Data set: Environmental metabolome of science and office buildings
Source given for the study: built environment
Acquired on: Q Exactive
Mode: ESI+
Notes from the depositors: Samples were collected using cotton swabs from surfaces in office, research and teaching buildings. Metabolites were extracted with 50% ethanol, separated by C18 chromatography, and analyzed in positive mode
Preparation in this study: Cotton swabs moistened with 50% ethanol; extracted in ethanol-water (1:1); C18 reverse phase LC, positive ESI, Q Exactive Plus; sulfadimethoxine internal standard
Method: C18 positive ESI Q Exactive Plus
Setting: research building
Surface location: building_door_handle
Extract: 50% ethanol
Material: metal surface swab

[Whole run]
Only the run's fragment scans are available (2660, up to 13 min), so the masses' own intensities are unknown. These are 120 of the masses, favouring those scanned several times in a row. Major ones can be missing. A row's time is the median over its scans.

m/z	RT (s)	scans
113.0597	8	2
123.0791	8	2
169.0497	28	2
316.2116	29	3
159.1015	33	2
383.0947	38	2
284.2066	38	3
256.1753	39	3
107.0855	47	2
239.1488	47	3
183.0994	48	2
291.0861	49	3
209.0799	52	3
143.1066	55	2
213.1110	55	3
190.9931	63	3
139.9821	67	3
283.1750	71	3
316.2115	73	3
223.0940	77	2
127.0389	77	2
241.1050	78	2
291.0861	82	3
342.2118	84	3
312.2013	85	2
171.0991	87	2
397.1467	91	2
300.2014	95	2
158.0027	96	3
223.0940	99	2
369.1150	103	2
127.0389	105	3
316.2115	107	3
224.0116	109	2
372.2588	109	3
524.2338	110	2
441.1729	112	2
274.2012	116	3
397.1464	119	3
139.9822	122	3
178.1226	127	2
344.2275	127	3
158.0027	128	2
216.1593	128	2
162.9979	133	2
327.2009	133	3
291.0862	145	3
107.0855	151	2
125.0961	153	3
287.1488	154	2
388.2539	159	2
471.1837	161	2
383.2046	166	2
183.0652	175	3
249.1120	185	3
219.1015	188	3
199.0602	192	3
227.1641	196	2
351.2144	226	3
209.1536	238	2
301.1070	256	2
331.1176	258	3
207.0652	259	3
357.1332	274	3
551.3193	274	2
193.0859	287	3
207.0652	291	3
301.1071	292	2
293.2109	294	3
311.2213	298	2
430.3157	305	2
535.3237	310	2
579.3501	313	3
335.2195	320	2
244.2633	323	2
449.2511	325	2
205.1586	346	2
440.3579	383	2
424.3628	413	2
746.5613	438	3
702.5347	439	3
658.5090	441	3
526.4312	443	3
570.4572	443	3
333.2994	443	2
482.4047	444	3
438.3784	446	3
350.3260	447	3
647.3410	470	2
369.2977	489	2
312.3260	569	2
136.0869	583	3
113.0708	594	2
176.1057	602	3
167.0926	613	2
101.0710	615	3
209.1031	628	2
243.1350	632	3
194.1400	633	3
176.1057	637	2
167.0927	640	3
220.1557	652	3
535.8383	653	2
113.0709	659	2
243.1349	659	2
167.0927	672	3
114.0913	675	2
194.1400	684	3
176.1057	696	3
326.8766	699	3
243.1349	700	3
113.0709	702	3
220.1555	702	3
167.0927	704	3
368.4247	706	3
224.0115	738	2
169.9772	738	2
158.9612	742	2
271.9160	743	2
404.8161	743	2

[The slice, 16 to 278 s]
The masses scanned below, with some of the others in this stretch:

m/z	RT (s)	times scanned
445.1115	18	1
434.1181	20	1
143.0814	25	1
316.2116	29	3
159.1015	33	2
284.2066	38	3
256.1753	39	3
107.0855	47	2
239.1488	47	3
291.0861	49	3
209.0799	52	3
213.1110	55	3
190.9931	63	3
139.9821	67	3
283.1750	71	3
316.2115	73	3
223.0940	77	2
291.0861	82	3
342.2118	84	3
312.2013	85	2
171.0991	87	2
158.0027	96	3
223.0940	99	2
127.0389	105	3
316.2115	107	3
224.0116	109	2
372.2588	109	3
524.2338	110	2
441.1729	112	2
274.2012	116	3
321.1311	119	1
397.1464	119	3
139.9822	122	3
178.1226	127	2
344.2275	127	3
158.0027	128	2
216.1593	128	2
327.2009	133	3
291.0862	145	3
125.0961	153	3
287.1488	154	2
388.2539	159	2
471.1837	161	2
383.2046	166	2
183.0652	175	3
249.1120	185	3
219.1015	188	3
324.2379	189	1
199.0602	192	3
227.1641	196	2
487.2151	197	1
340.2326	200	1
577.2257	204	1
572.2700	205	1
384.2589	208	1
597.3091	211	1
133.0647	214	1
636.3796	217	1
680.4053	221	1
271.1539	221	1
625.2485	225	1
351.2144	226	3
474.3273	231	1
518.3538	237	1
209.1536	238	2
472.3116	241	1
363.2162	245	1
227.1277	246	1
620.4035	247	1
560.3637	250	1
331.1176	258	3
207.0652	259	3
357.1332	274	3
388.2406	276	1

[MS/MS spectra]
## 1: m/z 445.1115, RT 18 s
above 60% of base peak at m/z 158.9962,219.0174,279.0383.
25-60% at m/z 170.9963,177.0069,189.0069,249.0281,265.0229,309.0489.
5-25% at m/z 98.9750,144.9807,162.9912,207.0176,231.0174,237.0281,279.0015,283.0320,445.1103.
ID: Likely metal adduct ion.

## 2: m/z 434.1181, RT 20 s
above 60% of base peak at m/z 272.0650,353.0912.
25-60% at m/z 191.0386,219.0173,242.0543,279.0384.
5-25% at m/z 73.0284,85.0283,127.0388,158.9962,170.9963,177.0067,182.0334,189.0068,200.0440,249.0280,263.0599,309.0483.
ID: Precursor loses C6H10O5 to 272.0650. Small ions: 127.0388 C6H7O3+, 85.0283 C4H5O2+, 73.0284 C3H5O2+. No formula scored well. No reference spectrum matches.

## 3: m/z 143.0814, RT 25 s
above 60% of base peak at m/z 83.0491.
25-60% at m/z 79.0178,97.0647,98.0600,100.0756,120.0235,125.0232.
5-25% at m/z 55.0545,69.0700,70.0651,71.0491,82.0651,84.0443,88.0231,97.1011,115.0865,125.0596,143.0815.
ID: Likely formula C6H10N2O2 ([M+H]+, ion C6H11N2O2+).
Fragment ions: 55.0545 C4H7+ loss of C2H4N2O2 | 69.0700 C5H9+ loss of CH2N2O2 | 70.0651 C4H8N+ loss of C2H3NO2 | 71.0491 C4H7O+ loss of C2H4N2O | 79.0178 C5H3O+ | 82.0651 C5H8N+ loss of CH3NO2 | 83.0491 C5H7O+ loss of CH4N2O | 84.0443 C4H6NO+ loss of C2H5NO | 98.0600 C5H8NO+ loss of CH3NO | 100.0756 C5H10NO+ loss of HNCO | 115.0865 C5H11N2O+ loss of CO | 143.0815 C6H11N2O2+ precursor

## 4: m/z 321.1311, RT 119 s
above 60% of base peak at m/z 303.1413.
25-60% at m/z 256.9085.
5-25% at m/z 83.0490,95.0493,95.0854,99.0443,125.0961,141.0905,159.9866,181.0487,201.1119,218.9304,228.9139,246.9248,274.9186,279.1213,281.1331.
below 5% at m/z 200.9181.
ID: Small ions: 141.0905 C8H13O2+, 125.0961 C8H13O+, 99.0443 C5H7O2+, 95.0854 C7H11+, 95.0493 C6H7O+, 83.0490 C5H7O+. No formula scored well. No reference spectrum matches.

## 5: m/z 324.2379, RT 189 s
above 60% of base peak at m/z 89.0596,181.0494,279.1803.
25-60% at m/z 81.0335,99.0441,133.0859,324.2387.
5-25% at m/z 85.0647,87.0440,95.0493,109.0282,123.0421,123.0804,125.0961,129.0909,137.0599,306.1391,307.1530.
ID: Best ion formula, uncertain: C15H34NO6+. This spectrum alone may not be enough to confirm it.
Fragment ions: 81.0335 C5H5O+ | 85.0647 C5H9O+ | 87.0440 C4H7O2+ | 89.0596 C4H9O2+ | 95.0493 C6H7O+ | 99.0441 C5H7O2+ | 109.0282 C6H5O2+ | 123.0804 C8H11O+ | 125.0961 C8H13O+ | 129.0909 C7H13O2+ | 133.0859 C6H13O3+ | 137.0599 C8H9O2+ | 279.1803 C13H27O6+ loss of C2H7N | 324.2387 C15H34NO6+ precursor

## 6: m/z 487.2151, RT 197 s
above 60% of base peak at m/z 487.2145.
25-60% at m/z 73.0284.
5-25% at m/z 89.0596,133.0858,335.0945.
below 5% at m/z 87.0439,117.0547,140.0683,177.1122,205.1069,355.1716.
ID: Likely formula C21H36O11 ([M+Na]+, ion C21H36NaO11+).
Fragment ions: 73.0284 C3H5O2+ | 87.0439 C4H7O2+ | 89.0596 C4H9O2+ | 133.0858 C6H13O3+ | 177.1122 C8H17O4+ | 205.1069 C9H17O5+ | 335.0945 C11H20NaO10+ | 355.1716 C16H28NaO7+ | 487.2145 C21H36NaO11+ precursor

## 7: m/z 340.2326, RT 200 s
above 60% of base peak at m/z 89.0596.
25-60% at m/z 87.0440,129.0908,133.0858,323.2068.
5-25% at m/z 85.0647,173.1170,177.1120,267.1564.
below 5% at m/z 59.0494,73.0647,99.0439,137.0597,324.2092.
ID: [M+NH4]+ of C15H30O7; best candidate, uncertain: C=CCOCCOCCOCCOCCOCCOCCO.
Fragment ions: 73.0647 C4H9O+ | 85.0647 C5H9O+ | 87.0440 C4H7O2+ | 89.0596 C4H9O2+ | 129.0908 C7H13O2+ | 133.0858 C6H13O3+ | 137.0597 C8H9O2+ | 173.1170 C9H17O3+ | 177.1120 C8H17O4+ | 323.2068 C15H31O7+ loss of NH3
Ranked candidates for C15H30O7 [M+NH4]+: 0.54 C=CCOCCOCCOCCOCCOCCOCCO | 0.04 C=C(C)OCCOCCOCCOCCOCCOCCO | 0.42 something else

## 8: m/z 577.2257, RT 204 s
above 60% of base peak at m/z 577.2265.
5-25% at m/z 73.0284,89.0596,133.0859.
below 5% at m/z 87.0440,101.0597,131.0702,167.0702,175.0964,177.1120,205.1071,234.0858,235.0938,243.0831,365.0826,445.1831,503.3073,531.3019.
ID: Likely formula C27H38O12 ([M+Na]+, ion C27H38NaO12+). This scan alone may not settle the call.
Fragment ions: 73.0284 C3H5O2+ | 87.0440 C4H7O2+ | 89.0596 C4H9O2+ | 101.0597 C5H9O2+ | 131.0702 C6H11O3+ | 133.0859 C6H13O3+ | 167.0702 C9H11O3+ | 175.0964 C8H15O4+ | 177.1120 C8H17O4+ | 205.1071 C9H17O5+ | 234.0858 C11H15NaO4+• | 235.0938 C11H16NaO4+ | 243.0831 C9H16NaO6+ | 445.1831 C22H30NaO8+ | 577.2265 C27H38NaO12+ precursor
Ranked candidates for C27H38O12 [M+Na]+: 0.34 Ssioriside, COc1cc(CC(CO)C(COC2OCC(O)C(O)C2O)Cc2cc(OC)c(O)c(OC)c2)cc(OC)c1O | 0.66 something else

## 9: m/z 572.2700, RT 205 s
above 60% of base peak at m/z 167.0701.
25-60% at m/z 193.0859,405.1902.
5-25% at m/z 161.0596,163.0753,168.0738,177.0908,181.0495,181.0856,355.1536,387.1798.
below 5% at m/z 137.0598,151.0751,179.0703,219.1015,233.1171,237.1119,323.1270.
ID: Comes out with scan 8, and together they fit one molecule, C27H38O12, as [M+Na]+ there and [M+NH4]+ here. Tentatively Ssioriside, COc1cc(CC(CO)C(COC2OCC(O)C(O)C2O)Cc2cc(OC)c(O)c(OC)c2)cc(OC)c1O or a related isomer (C27H38O12, [M+NH4]+). Likely class: Lignan glycosides.
Fragment ions: 137.0598 C8H9O2+ | 151.0751 C9H11O2+ | 161.0596 C10H9O2+ | 163.0753 C10H11O2+ | 167.0701 C9H11O3+ | 177.0908 C11H13O2+ | 179.0703 C10H11O3+ | 181.0495 C9H9O4+ | 181.0856 C10H13O3+ | 193.0859 C11H13O3+ | 219.1015 C13H15O3+ | 233.1171 C14H17O3+ | 237.1119 C13H17O4+ | 405.1902 C22H29O7+

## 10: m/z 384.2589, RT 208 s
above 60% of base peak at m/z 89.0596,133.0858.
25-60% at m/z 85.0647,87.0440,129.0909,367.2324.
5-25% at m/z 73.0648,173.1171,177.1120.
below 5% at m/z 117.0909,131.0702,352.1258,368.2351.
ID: [M+NH4]+ of C17H34O8; best candidate, uncertain: C=CCOCCOCCOCCOCCOCCOCCOCCO. Likely class: Organooxygen compounds.
Fragment ions: 73.0648 C4H9O+ | 85.0647 C5H9O+ | 87.0440 C4H7O2+ | 89.0596 C4H9O2+ | 117.0909 C6H13O2+ | 129.0909 C7H13O2+ | 133.0858 C6H13O3+ | 173.1171 C9H17O3+ | 177.1120 C8H17O4+ | 367.2324 C17H35O8+ loss of NH3
Ranked candidates for C17H34O8 [M+NH4]+: 0.62 C=CCOCCOCCOCCOCCOCCOCCOCCO | 0.07 C=C(C)OCCOCCOCCOCCOCCOCCOCCO | 0.31 something else

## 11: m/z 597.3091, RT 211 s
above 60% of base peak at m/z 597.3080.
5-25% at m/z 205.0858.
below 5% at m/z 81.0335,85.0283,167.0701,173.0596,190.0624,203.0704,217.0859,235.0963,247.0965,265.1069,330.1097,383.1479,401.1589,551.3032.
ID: Likely formula C25H50O14 ([M+Na]+, ion C25H50NaO14+). Likely class: Carboxylic acids and derivatives. This ion alone may not settle the call.
Fragment ions: 81.0335 C5H5O+ | 85.0283 C4H5O2+ | 167.0701 C9H11O3+ | 173.0596 C11H9O2+ | 190.0624 C11H10O3+• | 203.0704 C12H11O3+ | 205.0858 C12H13O3+ | 217.0859 C13H13O3+ | 235.0963 C13H15O4+ | 247.0965 C14H15O4+ | 265.1069 C14H17O5+ | 551.3032 C24H48NaO12+ loss of CH2O2 | 597.3080 C25H50NaO14+ precursor

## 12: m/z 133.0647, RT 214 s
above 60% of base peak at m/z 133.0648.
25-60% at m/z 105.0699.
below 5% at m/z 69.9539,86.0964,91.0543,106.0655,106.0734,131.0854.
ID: Neutral formula C9H8O ([M+H]+); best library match cinnamaldehyde, SMILES c1ccccc1C=CC=O. Compound class: Phenylpropanoids and polyketides / Cinnamaldehydes.
Fragment ions: 91.0543 C7H7+ loss of C2H2O | 105.0699 C8H9+ loss of CO | 133.0648 C9H9O+ precursor

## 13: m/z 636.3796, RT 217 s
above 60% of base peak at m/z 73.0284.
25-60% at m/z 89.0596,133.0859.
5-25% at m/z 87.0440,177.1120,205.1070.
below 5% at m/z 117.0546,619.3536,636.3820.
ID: Likely formula C27H54O15 ([M+NH4]+, ion C27H58NO15+). Likely class: Carboxylic acids and derivatives.
Fragment ions: 73.0284 C3H5O2+ | 87.0440 C4H7O2+ | 89.0596 C4H9O2+ | 133.0859 C6H13O3+ | 177.1120 C8H17O4+ | 205.1070 C9H17O5+ | 636.3820 C27H58NO15+ precursor
Ranked candidates for C27H54O15 [M+NH4]+: 0.16 O=C(O)CCOCCOCCOCCOCCOCCOCCOCCOCCOCCOCCOCCOCCO | 0.11 O=COCCOCCOCCOCCOCCOCCOCCOCCOCCOCCOCCOCCOCCO (in silico) | 0.07 COC(=O)COCCOCCOCCOCCOCCOCCOCCOCCOCCOCCOCCOCCO | 0.66 something else

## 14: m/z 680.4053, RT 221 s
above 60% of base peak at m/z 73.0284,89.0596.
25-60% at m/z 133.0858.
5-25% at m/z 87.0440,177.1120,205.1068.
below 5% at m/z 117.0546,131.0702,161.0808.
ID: Likely formula C29H58O16 ([M+NH4]+, ion C29H62NO16+). Likely class: Carboxylic acids and derivatives.
Fragment ions: 73.0284 C3H5O2+ | 87.0440 C4H7O2+ | 89.0596 C4H9O2+ | 133.0858 C6H13O3+ | 177.1120 C8H17O4+ | 205.1068 C9H17O5+
Ranked candidates for C29H58O16 [M+NH4]+: 0.18 O=COCCOCCOCCOCCOCCOCCOCCOCCOCCOCCOCCOCCOCCOCCO (in silico) | 0.07 O=C(O)CCOCCOCCOCCOCCOCCOCCOCCOCCOCCOCCOCCOCCOCCO | 0.04 COC(=O)COCCOCCOCCOCCOCCOCCOCCOCCOCCOCCOCCOCCOCCO | 0.71 something else

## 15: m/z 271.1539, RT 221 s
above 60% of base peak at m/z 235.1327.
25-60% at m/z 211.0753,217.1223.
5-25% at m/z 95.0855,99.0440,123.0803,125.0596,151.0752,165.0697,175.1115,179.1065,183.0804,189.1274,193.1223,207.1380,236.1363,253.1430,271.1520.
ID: The ion is C14H23O5+. This ion alone may not settle the call.
Fragment ions: 95.0855 C7H11+ | 99.0440 C5H7O2+ | 123.0803 C8H11O+ | 125.0596 C7H9O2+ | 151.0752 C9H11O2+ | 175.1115 C12H15O+ | 179.1065 C11H15O2+ loss of C3H8O3 | 183.0804 C13H11O+ | 189.1274 C13H17O+ | 193.1223 C12H17O2+ loss of C2H6O3 | 207.1380 C13H19O2+ loss of CH2O2 + H2O | 217.1223 C14H17O2+ loss of 3 H2O | 235.1327 C14H19O3+ loss of 2 H2O | 253.1430 C14H21O4+ loss of H2O | 271.1520 C14H23O5+ precursor

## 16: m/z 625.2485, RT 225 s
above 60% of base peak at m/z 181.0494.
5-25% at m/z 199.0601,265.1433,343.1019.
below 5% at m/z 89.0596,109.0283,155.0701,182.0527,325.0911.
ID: Tentatively COc1cc(C(=O)OCC2OC(OC3CC4(C)COC(C)(C3)C4(O)C=CC(C)=CC(=O)O)C(O)C(O)C2O)cc(OC)c1O or a related isomer (C30H40O14, [M+H]+).
Fragment ions: 181.0494 C9H9O4+ | 199.0601 C9H11O5+ | 265.1433 C15H21O4+ | 343.1019 C15H19O9+

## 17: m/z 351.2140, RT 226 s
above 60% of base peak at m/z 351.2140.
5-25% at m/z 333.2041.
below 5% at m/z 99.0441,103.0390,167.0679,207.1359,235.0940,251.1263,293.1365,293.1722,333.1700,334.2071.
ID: Likely formula C18H32O5 ([M+Na]+, ion C18H32NaO5+).
Fragment ions: 99.0441 C5H7O2+ | 103.0390 C4H7O3+ | 167.0679 C7H12NaO3+ | 207.1359 C11H20NaO2+ | 235.0940 C11H16NaO4+ | 293.1365 C14H22NaO5+ loss of C4H10 | 293.1722 C15H26NaO4+ loss of C3H6O | 333.2041 C18H30NaO4+ loss of H2O | 351.2140 C18H32NaO5+ precursor

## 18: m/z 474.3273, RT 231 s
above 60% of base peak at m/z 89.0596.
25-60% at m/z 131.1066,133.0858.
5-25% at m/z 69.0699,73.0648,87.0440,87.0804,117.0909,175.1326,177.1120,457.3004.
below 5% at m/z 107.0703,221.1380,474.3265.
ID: Level 3: related to the [M+NH4]+ ion of undecaethylene glycol, OCCOCCOCCOCCOCCOCCOCCOCCOCCOCCOCCO, with -CH2O2 (-46.0055 Da). Formula C21H44O10, [M+NH4]+. The scaffold is a hypothesis.
Fragment ions: 73.0648 C4H9O+ | 87.0440 C4H7O2+ | 87.0804 C5H11O+ | 89.0596 C4H9O2+ | 131.1066 C7H15O2+ | 133.0858 C6H13O3+ | 175.1326 C9H19O3+ | 177.1120 C8H17O4+ | 221.1380 C10H21O5+ | 457.3004 C21H45O10+ loss of NH3 | 474.3265 C21H48NO10+ precursor

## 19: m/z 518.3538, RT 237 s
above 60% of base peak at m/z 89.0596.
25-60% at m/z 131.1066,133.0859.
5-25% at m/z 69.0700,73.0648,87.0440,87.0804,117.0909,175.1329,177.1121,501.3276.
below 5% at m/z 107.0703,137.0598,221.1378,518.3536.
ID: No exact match. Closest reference: dodecaethylene glycol, OCCOCCOCCOCCOCCOCCOCCOCCOCCOCCOCCOCCO ([M+NH4]+ 564.3590), shifted by -46.0055 (-CH2O2). So [M+NH4]+ of C23H48O11. The link is tentative.
Fragment ions: 73.0648 C4H9O+ | 87.0440 C4H7O2+ | 87.0804 C5H11O+ | 89.0596 C4H9O2+ | 117.0909 C6H13O2+ | 131.1066 C7H15O2+ | 133.0859 C6H13O3+ | 175.1329 C9H19O3+ | 177.1121 C8H17O4+ | 221.1378 C10H21O5+ | 501.3276 C23H49O11+ loss of NH3 | 518.3536 C23H52NO11+ precursor

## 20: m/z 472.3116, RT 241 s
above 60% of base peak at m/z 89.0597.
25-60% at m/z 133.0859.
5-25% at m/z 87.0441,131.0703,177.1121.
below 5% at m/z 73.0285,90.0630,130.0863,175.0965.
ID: Likely formula C21H42O10 ([M+NH4]+, ion C21H46NO10+). Likely class: Organooxygen compounds.
Fragment ions: 87.0441 C4H7O2+ | 89.0597 C4H9O2+ | 131.0703 C6H11O3+ | 133.0859 C6H13O3+ | 175.0965 C8H15O4+ | 177.1121 C8H17O4+
Ranked candidates for C21H42O10 [M+NH4]+: 0.08 C=C(C)OCCOCCOCCOCCOCCOCCOCCOCCOCCO (in silico) | 0.04 CC1(C)OCCOCCOCCOCCOCCOCCOCCOCCOCCO1 (in silico) | 0.88 something else

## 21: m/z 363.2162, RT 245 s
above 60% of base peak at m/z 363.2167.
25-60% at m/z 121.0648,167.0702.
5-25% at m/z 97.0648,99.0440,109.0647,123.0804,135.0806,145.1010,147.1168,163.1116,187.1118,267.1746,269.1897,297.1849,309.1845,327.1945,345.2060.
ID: Level 3: C21H30O5 | [M+H]+ | Hydrocortisone or isomer | CC12CCC(=O)C=C1CCC1C2C(O)CC2(C)C1CCC2(O)C(=O)CO. (Steroids and steroid derivatives).
Fragment ions: 97.0648 C6H9O+ | 109.0647 C7H9O+ | 121.0648 C8H9O+ | 123.0804 C8H11O+ | 135.0806 C9H11O+ | 145.1010 C11H13+ | 147.1168 C11H15+ | 163.1116 C11H15O+ | 187.1118 C13H15O+ | 267.1746 C19H23O+ | 269.1897 C19H25O+ loss of C2H6O4 | 297.1849 C20H25O2+ | 309.1845 C21H25O2+ loss of 3 H2O | 327.1945 C21H27O3+ loss of 2 H2O | 345.2060 C21H29O4+ loss of H2O | 363.2167 C21H31O5+ precursor

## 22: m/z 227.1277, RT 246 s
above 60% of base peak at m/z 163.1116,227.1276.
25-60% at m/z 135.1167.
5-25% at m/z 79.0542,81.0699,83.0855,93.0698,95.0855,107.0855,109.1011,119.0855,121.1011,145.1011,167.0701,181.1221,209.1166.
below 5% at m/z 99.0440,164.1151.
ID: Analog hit: Dodecanedioic acid | O=C(O)CCCCCCCCCCC(=O)O | [M+H]+ | delta -4.0313 | -H4. Likely C12H18O4, observed as [M+H]+. The scaffold is a hypothesis.
Fragment ions: 79.0542 C6H7+ | 81.0699 C6H9+ | 83.0855 C6H11+ | 93.0698 C7H9+ | 95.0855 C7H11+ | 107.0855 C8H11+ | 109.1011 C8H13+ | 119.0855 C9H11+ | 121.1011 C9H13+ | 135.1167 C10H15+ loss of C2H4O4 | 145.1011 C11H13+ | 163.1116 C11H15O+ loss of CH2O2 + H2O | 181.1221 C11H17O2+ loss of CH2O2 | 209.1166 C12H17O3+ loss of H2O | 227.1276 C12H19O4+ precursor

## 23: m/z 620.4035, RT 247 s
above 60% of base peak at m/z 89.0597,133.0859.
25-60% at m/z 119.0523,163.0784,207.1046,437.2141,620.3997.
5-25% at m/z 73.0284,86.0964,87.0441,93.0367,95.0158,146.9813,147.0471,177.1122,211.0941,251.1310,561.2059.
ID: Best ion formula, uncertain: C28H62NO11S+. This spectrum alone may not be enough to confirm it.
Fragment ions: 73.0284 C3H5O2+ | 87.0441 C4H7O2+ | 89.0597 C4H9O2+ | 93.0367 C3H9OS+ | 95.0158 C2H7O2S+ | 119.0523 C5H11OS+ | 133.0859 C6H13O3+ | 147.0471 C6H11O2S+ | 163.0784 C7H15O2S+ | 177.1122 C8H17O4+ | 207.1046 C9H19O3S+ | 251.1310 C11H23O4S+ | 620.3997 C28H62NO11S+ precursor
Ranked candidates for C28H58O11S [M+NH4]+: 0.51 CCCCCCCCCCCCCCOCCOCCOCCOCCOCCOCCOCCOS(=O)(=O)O | 0.49 something else

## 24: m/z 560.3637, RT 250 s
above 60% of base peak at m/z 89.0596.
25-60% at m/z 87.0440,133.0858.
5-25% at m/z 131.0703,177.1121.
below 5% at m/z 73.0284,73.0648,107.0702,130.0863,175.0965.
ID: Likely formula C25H50O12 ([M+NH4]+, ion C25H54NO12+). Likely class: Organooxygen compounds.
Fragment ions: 73.0284 C3H5O2+ | 87.0440 C4H7O2+ | 89.0596 C4H9O2+ | 131.0703 C6H11O3+ | 133.0858 C6H13O3+ | 175.0965 C8H15O4+ | 177.1121 C8H17O4+
Ranked candidates for C25H50O12 [M+NH4]+: 0.44 C=CCOCCOCCOCCOCCOCCOCCOCCOCCOCCOCCOCCO | 0.05 CC(C)(C)OC(=O)CCOCCOCCOCCOCCOCCOCCOCCOCCOCCO | 0.03 C=C(C)OCCOCCOCCOCCOCCOCCOCCOCCOCCOCCOCCO (in silico) | 0.48 something else

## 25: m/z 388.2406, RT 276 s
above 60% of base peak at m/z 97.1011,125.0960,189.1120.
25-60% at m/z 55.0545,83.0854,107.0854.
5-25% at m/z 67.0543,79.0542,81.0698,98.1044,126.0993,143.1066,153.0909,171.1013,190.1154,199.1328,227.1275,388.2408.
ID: The ion is C20H35O7+. What was isolated is the M+1 isotope of that ion.

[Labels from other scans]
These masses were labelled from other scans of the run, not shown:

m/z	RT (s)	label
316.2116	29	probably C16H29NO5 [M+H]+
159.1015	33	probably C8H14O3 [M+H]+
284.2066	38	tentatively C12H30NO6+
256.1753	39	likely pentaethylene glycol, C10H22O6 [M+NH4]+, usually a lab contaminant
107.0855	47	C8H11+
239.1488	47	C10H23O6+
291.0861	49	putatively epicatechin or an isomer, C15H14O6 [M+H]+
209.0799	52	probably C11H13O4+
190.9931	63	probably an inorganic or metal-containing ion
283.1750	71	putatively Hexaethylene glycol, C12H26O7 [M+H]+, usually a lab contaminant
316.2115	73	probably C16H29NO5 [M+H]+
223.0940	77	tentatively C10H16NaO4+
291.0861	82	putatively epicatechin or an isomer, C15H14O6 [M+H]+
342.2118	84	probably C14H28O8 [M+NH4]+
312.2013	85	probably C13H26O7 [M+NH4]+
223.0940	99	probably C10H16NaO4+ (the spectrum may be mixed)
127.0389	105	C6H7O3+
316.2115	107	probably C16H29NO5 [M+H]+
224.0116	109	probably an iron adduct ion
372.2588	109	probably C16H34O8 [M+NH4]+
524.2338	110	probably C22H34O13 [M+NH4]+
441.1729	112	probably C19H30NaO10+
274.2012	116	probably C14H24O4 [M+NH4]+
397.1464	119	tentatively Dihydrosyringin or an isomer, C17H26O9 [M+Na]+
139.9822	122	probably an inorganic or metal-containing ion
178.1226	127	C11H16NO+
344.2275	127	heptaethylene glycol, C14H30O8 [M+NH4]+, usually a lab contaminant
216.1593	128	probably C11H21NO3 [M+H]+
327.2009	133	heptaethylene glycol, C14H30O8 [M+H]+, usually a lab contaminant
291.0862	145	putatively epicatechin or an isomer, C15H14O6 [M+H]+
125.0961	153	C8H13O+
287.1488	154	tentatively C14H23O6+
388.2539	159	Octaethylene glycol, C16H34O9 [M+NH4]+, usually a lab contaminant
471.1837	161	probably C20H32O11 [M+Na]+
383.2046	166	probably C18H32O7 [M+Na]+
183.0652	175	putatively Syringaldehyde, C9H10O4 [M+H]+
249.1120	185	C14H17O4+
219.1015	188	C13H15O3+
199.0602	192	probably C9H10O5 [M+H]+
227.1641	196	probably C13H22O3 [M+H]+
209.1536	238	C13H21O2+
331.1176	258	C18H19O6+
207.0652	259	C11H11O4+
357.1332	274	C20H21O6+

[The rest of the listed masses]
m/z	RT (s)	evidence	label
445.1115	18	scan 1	probably a metal adduct ion
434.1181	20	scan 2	not assigned
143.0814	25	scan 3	probably C6H10N2O2 [M+H]+
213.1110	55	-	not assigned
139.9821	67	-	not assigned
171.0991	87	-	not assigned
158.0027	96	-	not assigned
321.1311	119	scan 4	not assigned
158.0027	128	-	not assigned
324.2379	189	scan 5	tentatively C15H34NO6+
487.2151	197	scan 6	probably C21H36O11 [M+Na]+
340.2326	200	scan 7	tentatively C=CCOCCOCCOCCOCCOCCOCCO, C15H30O7 [M+NH4]+, usually a lab contaminant
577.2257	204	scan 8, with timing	probably [M+Na]+ of the molecule that gives 572.2700 (tentatively Ssioriside or an isomer)
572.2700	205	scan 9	tentatively Ssioriside or an isomer, C27H38O12 [M+NH4]+
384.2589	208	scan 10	tentatively C=CCOCCOCCOCCOCCOCCOCCOCCO, C17H34O8 [M+NH4]+, usually a lab contaminant
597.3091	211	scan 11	probably C25H50O14 [M+Na]+
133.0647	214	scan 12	putatively cinnamaldehyde, C9H8O [M+H]+
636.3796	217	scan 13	probably C27H54O15 [M+NH4]+, in a PEG-type series, so probably a contaminant
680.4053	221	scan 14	probably C29H58O16 [M+NH4]+, in a PEG-type series, so probably a contaminant
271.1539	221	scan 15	probably C14H23O5+
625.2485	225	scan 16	tentatively COc1cc(C(=O)OCC2OC(OC3CC4(C)COC(C)(C3)C4(O)C=CC(C)=CC(=O)O)C(O)C(O)C2O)cc(OC)c1O or an isomer, C30H40O14 [M+H]+
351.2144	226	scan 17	probably C18H32O5 [M+Na]+
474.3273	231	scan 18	probably C21H44O10 [M+NH4]+
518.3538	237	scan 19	probably C23H48O11 [M+NH4]+
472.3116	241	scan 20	probably C21H42O10 [M+NH4]+, in a PEG-type series, so probably a contaminant
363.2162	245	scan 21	tentatively Hydrocortisone or an isomer, C21H30O5 [M+H]+
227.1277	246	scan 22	probably C12H18O4 [M+H]+
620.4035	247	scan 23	tentatively C28H62NO11S+
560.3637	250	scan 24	probably C25H50O12 [M+NH4]+, in a PEG-type series, so probably a contaminant
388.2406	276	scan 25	perhaps an isotope peak of C20H35O7+

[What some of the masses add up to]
- At 205 s, 2 masses probably come from one molecule, tentatively Ssioriside or an isomer (C27H38O12): 572.2700 [M+NH4]+ and 577.2257 [M+Na]+.